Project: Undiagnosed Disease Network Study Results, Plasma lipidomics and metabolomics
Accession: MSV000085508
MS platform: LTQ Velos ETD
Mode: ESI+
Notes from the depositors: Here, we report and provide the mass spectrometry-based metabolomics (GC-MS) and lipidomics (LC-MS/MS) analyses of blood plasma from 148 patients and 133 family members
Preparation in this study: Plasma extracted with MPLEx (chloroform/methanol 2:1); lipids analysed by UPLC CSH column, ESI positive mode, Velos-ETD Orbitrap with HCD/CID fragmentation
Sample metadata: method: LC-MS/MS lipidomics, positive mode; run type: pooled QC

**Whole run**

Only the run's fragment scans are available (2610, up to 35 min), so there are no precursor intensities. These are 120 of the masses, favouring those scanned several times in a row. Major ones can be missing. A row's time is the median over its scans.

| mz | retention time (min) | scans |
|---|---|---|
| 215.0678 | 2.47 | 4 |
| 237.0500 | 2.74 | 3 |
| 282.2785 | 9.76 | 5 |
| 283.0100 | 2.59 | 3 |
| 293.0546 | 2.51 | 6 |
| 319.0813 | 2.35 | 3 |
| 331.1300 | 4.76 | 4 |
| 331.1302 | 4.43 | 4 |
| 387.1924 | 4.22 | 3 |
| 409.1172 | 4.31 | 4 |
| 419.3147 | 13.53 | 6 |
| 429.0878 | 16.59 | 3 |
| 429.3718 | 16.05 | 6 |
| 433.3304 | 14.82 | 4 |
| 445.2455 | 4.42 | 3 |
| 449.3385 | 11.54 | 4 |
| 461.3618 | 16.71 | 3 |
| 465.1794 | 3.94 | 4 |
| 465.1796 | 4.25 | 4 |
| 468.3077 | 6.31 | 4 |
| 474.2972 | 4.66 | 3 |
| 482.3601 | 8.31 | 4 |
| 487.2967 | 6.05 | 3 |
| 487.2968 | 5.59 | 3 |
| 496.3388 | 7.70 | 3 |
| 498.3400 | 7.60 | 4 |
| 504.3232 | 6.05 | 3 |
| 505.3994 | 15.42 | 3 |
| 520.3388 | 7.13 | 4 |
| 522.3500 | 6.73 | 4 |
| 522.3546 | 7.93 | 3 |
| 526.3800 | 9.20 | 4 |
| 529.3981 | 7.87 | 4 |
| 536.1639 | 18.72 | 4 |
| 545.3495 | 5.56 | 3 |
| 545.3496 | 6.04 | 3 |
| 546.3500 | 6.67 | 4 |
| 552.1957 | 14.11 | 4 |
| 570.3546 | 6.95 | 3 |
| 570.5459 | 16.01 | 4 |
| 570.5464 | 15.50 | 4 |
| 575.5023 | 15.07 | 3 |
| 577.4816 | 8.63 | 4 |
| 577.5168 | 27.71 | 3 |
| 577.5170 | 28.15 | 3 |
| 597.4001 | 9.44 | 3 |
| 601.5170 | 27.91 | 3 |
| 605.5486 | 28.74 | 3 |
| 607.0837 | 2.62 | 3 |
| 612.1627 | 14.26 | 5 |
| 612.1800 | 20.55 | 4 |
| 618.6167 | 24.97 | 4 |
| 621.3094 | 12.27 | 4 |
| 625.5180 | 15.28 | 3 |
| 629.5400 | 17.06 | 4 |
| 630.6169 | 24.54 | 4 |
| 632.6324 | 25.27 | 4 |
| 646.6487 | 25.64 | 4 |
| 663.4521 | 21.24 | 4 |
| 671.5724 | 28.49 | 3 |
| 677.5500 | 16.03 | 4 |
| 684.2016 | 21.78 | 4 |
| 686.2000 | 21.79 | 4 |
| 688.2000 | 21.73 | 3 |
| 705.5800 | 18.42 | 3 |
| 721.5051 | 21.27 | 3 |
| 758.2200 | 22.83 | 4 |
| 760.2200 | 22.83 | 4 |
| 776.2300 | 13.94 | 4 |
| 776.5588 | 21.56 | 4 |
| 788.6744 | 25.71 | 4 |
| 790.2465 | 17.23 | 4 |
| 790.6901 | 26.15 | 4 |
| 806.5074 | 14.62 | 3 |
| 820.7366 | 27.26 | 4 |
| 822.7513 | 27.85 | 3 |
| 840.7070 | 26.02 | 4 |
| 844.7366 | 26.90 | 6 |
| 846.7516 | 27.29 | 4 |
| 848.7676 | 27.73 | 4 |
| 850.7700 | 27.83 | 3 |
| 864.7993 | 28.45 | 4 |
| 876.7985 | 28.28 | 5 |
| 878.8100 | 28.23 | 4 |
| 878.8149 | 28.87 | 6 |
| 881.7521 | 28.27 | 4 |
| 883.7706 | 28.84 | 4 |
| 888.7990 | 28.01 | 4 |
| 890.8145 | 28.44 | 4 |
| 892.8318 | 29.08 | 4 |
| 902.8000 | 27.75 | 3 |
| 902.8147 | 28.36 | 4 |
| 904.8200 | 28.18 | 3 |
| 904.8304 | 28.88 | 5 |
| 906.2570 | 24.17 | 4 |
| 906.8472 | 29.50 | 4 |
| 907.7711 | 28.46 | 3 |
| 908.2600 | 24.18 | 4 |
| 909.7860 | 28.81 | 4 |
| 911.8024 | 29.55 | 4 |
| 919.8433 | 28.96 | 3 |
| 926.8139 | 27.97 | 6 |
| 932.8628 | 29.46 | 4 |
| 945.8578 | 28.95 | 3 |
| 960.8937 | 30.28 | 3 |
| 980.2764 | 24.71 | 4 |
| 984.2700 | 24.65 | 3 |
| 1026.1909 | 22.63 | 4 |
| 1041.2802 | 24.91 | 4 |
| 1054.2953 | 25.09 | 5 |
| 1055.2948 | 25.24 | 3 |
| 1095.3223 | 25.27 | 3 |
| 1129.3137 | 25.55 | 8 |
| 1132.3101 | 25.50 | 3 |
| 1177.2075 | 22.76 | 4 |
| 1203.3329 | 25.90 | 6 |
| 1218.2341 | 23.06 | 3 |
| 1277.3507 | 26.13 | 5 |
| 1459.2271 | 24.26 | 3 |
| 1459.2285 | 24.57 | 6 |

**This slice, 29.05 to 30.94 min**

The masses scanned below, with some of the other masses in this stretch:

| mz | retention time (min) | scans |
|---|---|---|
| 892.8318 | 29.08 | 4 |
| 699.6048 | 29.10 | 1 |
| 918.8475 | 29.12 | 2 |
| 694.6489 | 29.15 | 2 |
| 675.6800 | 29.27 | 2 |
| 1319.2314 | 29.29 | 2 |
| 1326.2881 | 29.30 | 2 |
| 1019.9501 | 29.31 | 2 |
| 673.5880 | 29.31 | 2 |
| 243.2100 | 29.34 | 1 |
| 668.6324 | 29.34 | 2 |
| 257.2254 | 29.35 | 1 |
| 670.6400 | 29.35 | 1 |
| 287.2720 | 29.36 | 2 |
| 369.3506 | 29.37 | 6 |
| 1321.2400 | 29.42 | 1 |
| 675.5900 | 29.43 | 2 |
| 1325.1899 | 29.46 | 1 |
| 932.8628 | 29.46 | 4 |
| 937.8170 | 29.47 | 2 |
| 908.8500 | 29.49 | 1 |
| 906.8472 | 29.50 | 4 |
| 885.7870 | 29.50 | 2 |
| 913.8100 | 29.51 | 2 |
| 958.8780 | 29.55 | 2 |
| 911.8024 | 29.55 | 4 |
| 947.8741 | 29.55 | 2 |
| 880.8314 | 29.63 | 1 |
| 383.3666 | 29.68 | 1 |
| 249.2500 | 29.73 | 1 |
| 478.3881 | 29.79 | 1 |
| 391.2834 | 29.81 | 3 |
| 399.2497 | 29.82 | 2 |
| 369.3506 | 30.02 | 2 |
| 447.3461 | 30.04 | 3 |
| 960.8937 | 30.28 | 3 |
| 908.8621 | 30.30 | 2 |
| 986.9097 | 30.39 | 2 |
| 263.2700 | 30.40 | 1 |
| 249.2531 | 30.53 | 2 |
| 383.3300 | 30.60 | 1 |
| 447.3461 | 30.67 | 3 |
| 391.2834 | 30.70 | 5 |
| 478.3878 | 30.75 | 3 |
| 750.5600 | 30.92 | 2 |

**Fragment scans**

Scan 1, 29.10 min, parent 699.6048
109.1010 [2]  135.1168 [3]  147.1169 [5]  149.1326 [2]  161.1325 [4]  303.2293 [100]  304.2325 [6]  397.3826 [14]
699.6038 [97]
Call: [M+Na]+ of C47H80O2; probably SE 29:1/18:2, CCCCCC=CCC=CCCCCCCCC(=O)OC1CCC2(C)C(=CCC3C2CCC2(C)C(C(C)CCC(CC)C(C)C)CCC32)C1 or a near isomer. Likely class: Steroids and steroid derivatives.
Peak formulas, by exact mass:
  699.6038 C47H80NaO2+ precursor
  397.3826 C29H49+
  303.2293 C18H32NaO2+
  161.1325 C12H17+
  147.1169 C11H15+

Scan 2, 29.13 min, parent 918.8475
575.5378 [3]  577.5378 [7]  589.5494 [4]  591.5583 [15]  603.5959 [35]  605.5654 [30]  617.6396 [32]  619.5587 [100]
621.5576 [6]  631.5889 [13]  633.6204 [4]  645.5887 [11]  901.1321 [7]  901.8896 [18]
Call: Best ion formula, uncertain: C58H112NO6+.

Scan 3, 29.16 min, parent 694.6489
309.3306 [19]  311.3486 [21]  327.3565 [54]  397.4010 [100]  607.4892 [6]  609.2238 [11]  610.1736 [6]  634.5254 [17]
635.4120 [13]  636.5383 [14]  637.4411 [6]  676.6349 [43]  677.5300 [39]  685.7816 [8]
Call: Appears at about the same time as scan 1, and the two masses fit one molecule, C47H80O2, as [M+Na]+ there and [M+NH4]+ here. That would make the ion C47H84NO2+.

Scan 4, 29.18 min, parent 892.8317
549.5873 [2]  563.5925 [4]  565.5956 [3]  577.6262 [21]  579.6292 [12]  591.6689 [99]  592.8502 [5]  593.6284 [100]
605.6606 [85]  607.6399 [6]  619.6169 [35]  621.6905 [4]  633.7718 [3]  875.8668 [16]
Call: Best ion formula, uncertain: C56H110NO6+.
Peak formulas, by exact mass:
  607.6399 C41H83O2+
  605.6606 C42H85O+
  577.6262 C40H81O+

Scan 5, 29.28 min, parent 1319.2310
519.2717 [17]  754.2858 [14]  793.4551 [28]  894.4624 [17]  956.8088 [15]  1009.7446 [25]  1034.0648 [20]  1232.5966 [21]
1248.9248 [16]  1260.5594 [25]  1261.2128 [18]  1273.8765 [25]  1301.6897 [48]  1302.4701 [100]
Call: Composition C90H160NO4+; not identified further. Another ion of the same compound would help confirm this. Some main peaks are unassigned, so the spectrum may be mixed.

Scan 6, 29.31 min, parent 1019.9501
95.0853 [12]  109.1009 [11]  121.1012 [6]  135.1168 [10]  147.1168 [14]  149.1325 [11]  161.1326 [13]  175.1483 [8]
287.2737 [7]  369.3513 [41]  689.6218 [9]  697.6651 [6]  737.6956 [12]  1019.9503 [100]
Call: C72H123O2+; most likely C72H122O2 as [M+H]+. No structure assigned. A better scan would help confirm this.
Peak formulas, by exact mass:
  1019.9503 C72H123O2+ precursor
  737.6956 C54H89+
  697.6651 C51H85+
  689.6218 C48H81O2+
  369.3513 C27H45+
  287.2737 C21H35+
  175.1483 C13H19+
  161.1326 C12H17+
  149.1325 C11H17+
  147.1168 C11H15+
  135.1168 C10H15+
  121.1012 C9H13+
  109.1009 C8H13+
  95.0853 C7H11+
Chance of each structure for C72H122O2 [M+H]+:
  CC(C)CCCC(C)C1CCC2C3CC=C4CC(CCCCCCCCC=CCCCCCCCC(=O)OC5CCC6(C)C(=CCC7C6CCC6(C)C(C(C)CCCC(C)C)CCC76)C5)CCC4(C)C3CCC12C (25%)
  something else (75%)

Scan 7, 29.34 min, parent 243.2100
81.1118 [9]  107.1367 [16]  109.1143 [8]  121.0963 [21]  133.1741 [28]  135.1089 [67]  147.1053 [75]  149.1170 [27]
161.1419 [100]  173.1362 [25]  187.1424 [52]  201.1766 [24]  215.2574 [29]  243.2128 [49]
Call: Composition C18H27+; not identified further. A better scan would help confirm this. Some main peaks are unassigned, so the spectrum may be mixed.

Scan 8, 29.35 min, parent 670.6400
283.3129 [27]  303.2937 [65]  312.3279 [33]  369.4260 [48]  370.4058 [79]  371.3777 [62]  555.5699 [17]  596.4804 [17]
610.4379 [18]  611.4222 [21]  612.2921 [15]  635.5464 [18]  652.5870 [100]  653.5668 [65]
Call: Best ion formula, uncertain: C45H82NO2+. What was isolated is the M+2 isotope of that ion.

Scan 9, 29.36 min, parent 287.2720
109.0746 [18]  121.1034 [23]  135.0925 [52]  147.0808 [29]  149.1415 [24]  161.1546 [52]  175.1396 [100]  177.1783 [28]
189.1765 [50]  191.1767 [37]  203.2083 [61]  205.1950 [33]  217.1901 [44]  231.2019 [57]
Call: Composition C21H35+; not identified further. A better scan would help confirm this. Some main peaks are unassigned, so the spectrum may be mixed.

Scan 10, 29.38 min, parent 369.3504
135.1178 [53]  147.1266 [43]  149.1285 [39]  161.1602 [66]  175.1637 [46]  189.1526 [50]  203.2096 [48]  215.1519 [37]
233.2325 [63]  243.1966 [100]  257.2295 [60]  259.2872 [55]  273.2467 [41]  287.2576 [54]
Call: Best ion formula, uncertain: C27H45+. A better scan would help confirm this. Some main peaks are unassigned, so the spectrum may be mixed.

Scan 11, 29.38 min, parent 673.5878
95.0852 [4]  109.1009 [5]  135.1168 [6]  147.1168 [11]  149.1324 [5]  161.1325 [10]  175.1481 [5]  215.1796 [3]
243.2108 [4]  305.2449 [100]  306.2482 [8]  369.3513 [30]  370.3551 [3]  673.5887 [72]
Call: C45H78NaO2+; most likely C45H78O2 as [M+Na]+. No structure assigned. Likely class: Steroids and steroid derivatives.
Peak formulas, by exact mass:
  673.5887 C45H78NaO2+ precursor
  369.3513 C27H45+
  305.2449 C18H34NaO2+
  175.1481 C13H19+
  161.1325 C12H17+
  149.1324 C11H17+
  147.1168 C11H15+
  135.1168 C10H15+
  109.1009 C8H13+

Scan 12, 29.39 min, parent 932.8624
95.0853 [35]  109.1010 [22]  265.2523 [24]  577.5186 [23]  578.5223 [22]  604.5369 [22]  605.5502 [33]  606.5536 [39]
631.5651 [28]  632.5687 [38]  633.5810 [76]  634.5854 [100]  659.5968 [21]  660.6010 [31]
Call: Lipid: TG 56:2 (C59H110O6, [M+NH4]+).
Peak formulas, by exact mass:
  659.5968 C43H79O4+
  633.5810 C41H77O4+
  631.5651 C41H75O4+
  605.5502 C39H73O4+
  577.5186 C37H69O4+
  265.2523 C18H33O+
  109.1010 C8H13+
  95.0853 C7H11+

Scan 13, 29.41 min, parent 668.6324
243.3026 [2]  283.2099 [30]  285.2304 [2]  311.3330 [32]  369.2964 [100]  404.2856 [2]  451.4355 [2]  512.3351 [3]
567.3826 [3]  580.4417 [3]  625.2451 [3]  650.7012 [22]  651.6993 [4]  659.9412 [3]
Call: Appears at about the same time as scan 11, and together they fit one molecule, C45H78O2, as [M+Na]+ there and [M+NH4]+ here. So this ion is probably C45H82NO2+.

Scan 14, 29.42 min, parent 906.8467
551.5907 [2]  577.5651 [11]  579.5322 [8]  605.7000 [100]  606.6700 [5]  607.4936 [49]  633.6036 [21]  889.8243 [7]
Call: Best ion formula, uncertain: C57H112NO6+. A better scan would help confirm this.

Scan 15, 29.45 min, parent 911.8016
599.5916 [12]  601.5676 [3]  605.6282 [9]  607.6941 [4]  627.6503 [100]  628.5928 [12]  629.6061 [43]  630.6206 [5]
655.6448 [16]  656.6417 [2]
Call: Composition C57H108NaO6+; not identified further. A better scan would help confirm this.

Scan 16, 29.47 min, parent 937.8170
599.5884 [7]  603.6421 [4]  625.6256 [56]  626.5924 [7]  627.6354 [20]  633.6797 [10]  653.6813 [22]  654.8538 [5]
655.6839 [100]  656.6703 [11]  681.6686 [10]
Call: Appears at about the same time as scan 12, and the two masses fit one molecule, C59H110O6, as [M+NH4]+ there and [M+Na]+ here. The ion is then C59H110NaO6+.

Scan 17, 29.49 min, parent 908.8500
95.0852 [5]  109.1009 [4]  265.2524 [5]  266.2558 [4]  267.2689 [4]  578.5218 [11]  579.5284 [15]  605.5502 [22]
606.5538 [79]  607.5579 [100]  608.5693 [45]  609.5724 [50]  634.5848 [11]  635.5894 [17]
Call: Best ion formula, uncertain: C57H112NO6+. What was isolated is the M+2 isotope of that ion.

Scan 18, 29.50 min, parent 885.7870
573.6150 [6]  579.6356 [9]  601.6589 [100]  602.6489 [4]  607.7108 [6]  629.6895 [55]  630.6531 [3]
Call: Composition C55H106NaO6+; not identified further. A better scan would help confirm this.

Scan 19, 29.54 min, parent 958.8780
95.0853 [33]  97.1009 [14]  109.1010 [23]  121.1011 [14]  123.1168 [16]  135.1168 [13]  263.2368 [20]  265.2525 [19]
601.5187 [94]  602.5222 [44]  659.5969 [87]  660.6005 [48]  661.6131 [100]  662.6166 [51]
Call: Lipid: TG 58:3 (C61H112O6, [M+NH4]+).
Peak formulas, by exact mass:
  661.6131 C43H81O4+
  659.5969 C43H79O4+
  601.5187 C39H69O4+
  265.2525 C18H33O+
  263.2368 C18H31O+
  135.1168 C10H15+
  123.1168 C9H15+
  121.1011 C9H13+
  109.1010 C8H13+
  97.1009 C7H13+
  95.0853 C7H11+

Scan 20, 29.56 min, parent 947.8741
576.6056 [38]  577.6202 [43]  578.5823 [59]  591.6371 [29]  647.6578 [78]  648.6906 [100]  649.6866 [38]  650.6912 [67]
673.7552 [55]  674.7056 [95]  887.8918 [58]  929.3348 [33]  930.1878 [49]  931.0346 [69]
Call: Best ion formula, uncertain: C59H115N2O6+. A better scan would help confirm this.
Peak formulas, by exact mass:
  673.7552 C48H97+
  649.6866 C44H89O2+
  576.6056 C39H78NO+

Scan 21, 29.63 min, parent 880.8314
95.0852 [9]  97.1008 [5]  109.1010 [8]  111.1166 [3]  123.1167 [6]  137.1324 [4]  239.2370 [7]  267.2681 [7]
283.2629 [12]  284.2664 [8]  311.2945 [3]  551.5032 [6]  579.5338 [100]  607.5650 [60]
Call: Level 3: TG 52:0 | C55H106O6 | [M+NH4]+. Only the total of carbons and double bonds is known.
Peak formulas, by exact mass:
  607.5650 C39H75O4+
  579.5338 C37H71O4+
  551.5032 C35H67O4+
  283.2629 C18H35O2+
  267.2681 C18H35O+
  239.2370 C16H31O+
  123.1167 C9H15+
  109.1010 C8H13+
  97.1008 C7H13+
  95.0852 C7H11+

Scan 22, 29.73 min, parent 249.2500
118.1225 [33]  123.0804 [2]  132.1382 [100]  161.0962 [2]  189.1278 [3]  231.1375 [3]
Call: No confident match or formula.

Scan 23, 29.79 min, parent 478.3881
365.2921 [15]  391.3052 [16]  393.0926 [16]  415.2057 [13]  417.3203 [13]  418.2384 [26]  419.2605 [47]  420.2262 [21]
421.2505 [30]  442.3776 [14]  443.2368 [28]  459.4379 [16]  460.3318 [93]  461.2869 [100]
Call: Best ion formula, uncertain: C29H52NO4+. A better scan would help confirm this.

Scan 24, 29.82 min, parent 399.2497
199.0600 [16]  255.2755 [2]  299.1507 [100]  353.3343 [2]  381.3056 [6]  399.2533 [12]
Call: Composition C18H40O7P+; not identified further. A better scan would help confirm this. Some main peaks are unassigned, so the spectrum may be mixed.

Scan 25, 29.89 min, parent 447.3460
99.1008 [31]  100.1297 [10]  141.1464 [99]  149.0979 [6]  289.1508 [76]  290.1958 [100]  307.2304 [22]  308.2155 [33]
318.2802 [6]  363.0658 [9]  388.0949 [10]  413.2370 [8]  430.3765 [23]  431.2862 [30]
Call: Best ion formula, uncertain: C28H47O4+. A better scan would help confirm this. Some main peaks are unassigned, so the spectrum may be mixed.

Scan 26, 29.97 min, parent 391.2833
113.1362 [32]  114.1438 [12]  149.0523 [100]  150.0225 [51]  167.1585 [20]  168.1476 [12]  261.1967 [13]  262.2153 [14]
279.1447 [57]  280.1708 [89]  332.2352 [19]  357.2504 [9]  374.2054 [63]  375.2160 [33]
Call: Composition C24H39O4+; not identified further. A better scan would help confirm this. Some main peaks are unassigned, so the spectrum may be mixed.

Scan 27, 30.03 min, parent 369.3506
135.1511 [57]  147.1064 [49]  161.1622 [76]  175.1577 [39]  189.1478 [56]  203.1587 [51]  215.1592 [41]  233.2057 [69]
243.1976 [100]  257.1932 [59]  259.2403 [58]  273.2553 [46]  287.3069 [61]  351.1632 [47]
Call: Composition C27H45+; not identified further. A better scan would help confirm this. Some main peaks are unassigned, so the spectrum may be mixed.

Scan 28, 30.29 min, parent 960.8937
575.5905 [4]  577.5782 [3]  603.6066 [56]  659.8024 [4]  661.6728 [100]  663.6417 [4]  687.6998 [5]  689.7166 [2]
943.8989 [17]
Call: Composition C61H118NO6+; not identified further. Likely class: Glycerolipids.
Peak formulas, by exact mass:
  687.6998 C47H91O2+
  603.6066 C41H79O2+

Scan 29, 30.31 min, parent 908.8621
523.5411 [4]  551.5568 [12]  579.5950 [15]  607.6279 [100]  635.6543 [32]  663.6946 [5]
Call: Composition C57H114NO6+; not identified further. Likely class: Glycerolipids.

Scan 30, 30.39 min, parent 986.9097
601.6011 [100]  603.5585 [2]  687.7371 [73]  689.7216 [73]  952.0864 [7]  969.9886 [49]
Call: Best ion formula, uncertain: C63H120NO6+. A better scan would help confirm this.

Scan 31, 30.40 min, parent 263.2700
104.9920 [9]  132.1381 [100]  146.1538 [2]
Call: Best ion formula, uncertain: C14H35N2O2+.
Peak formulas, by exact mass:
  132.1381 C7H18NO+ loss of C7H17NO

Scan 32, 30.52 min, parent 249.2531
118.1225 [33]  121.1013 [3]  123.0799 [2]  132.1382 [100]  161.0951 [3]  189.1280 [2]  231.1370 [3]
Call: Small ions: 132.1382 C7H18NO+, 118.1225 C6H16NO+.

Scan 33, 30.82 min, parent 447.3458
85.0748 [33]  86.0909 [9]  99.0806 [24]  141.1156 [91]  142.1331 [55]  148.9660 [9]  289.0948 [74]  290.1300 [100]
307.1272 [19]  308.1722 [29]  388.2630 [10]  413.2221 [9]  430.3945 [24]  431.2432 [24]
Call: Best ion formula, uncertain: C28H47O4+. Some main peaks are unassigned, so the spectrum may be mixed.

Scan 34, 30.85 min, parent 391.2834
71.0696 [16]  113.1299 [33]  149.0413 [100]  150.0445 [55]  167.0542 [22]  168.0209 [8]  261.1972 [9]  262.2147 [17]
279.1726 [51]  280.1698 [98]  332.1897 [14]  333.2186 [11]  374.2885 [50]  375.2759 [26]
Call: Composition C24H39O4+; not identified further. A better scan would help confirm this. Some main peaks are unassigned, so the spectrum may be mixed.

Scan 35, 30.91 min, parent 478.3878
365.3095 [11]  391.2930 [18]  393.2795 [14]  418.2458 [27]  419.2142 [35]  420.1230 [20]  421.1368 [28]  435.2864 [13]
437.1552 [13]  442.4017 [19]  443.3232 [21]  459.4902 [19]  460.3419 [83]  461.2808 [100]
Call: Best ion formula, uncertain: C29H52NO4+.

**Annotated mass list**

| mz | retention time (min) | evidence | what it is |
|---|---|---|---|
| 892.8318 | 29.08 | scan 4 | tentatively C56H110NO6+ |
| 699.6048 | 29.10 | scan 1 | likely SE 29:1/18:2 or an isomer, C47H80O2 [M+Na]+ |
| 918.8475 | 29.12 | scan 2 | tentatively C58H112NO6+ |
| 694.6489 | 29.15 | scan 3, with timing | probably [M+NH4]+ of the molecule that gives 699.6048 (likely SE 29:1/18:2 or an isomer) |
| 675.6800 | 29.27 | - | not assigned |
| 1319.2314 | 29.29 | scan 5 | probably C90H160NO4+ (the spectrum may be mixed) |
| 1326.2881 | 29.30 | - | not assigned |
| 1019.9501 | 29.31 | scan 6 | probably C72H122O2 [M+H]+ |
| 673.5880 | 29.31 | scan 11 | probably C45H78O2 [M+Na]+ |
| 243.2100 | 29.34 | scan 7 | probably C18H27+ (the spectrum may be mixed) |
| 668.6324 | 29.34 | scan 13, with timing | probably [M+NH4]+ of the molecule that gives 673.5880 (C45H78O2) |
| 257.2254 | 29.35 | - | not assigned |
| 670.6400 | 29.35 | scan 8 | perhaps an isotope peak of C45H82NO2+ |
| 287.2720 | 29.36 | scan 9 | probably C21H35+ (the spectrum may be mixed) |
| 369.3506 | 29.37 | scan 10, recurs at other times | tentatively C27H45+ (the spectrum may be mixed) (perhaps background, or a peak's tail) |
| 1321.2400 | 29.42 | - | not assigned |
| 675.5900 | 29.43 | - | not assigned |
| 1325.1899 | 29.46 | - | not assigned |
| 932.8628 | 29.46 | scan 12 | TG 56:2, C59H110O6 [M+NH4]+ |
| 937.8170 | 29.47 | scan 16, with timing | probably [M+Na]+ of the molecule that gives 932.8628 (TG 56:2) |
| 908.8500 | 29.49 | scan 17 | perhaps an isotope peak of C57H112NO6+ |
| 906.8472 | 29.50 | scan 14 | tentatively C57H112NO6+ |
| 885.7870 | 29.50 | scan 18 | probably C55H106NaO6+ |
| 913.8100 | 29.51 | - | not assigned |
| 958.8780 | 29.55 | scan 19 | TG 58:3, C61H112O6 [M+NH4]+ |
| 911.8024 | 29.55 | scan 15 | probably C57H108NaO6+ |
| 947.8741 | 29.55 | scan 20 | tentatively C59H115N2O6+ |
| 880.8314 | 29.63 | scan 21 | TG 52:0, C55H106O6 [M+NH4]+ |
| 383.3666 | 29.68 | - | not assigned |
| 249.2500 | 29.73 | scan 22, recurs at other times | not assigned (perhaps background, or a peak's tail) |
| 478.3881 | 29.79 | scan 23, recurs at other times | tentatively C29H52NO4+ (perhaps background, or a peak's tail) |
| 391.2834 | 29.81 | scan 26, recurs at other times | probably C24H39O4+ (the spectrum may be mixed) (perhaps background, or a peak's tail) |
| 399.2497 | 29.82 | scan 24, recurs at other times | probably C18H40O7P+ (the spectrum may be mixed) (perhaps background, or a peak's tail) |
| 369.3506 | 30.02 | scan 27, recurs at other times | probably C27H45+ (the spectrum may be mixed) (perhaps background, or a peak's tail) |
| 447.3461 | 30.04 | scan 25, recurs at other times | tentatively C28H47O4+ (the spectrum may be mixed) (perhaps background, or a peak's tail) |
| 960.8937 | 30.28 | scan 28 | C61H118NO6+ |
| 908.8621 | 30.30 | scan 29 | C57H114NO6+ |
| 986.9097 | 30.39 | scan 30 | tentatively C63H120NO6+ |
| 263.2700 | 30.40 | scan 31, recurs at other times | tentatively C14H35N2O2+ (perhaps background, or a peak's tail) |
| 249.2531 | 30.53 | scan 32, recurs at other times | not assigned (perhaps background, or a peak's tail) |
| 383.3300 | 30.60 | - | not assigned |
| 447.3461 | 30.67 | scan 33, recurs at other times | tentatively C28H47O4+ (the spectrum may be mixed) (perhaps background, or a peak's tail) |
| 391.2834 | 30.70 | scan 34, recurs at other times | probably C24H39O4+ (the spectrum may be mixed) (perhaps background, or a peak's tail) |
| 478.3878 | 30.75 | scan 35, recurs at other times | tentatively C29H52NO4+ (perhaps background, or a peak's tail) |
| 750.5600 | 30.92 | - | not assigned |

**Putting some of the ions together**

- At 29.10 min, 2 masses probably come from one molecule, likely SE 29:1/18:2 or an isomer (C47H80O2): 699.6048 [M+Na]+ and 694.6489 [M+NH4]+.
- At 29.31 min, 2 masses probably come from one molecule, C45H78O2: 673.5880 [M+Na]+ and 668.6324 [M+NH4]+.
- At 29.46 min, 2 masses probably come from one molecule, TG 56:2 (C59H110O6): 932.8628 [M+NH4]+ and 937.8170 [M+Na]+.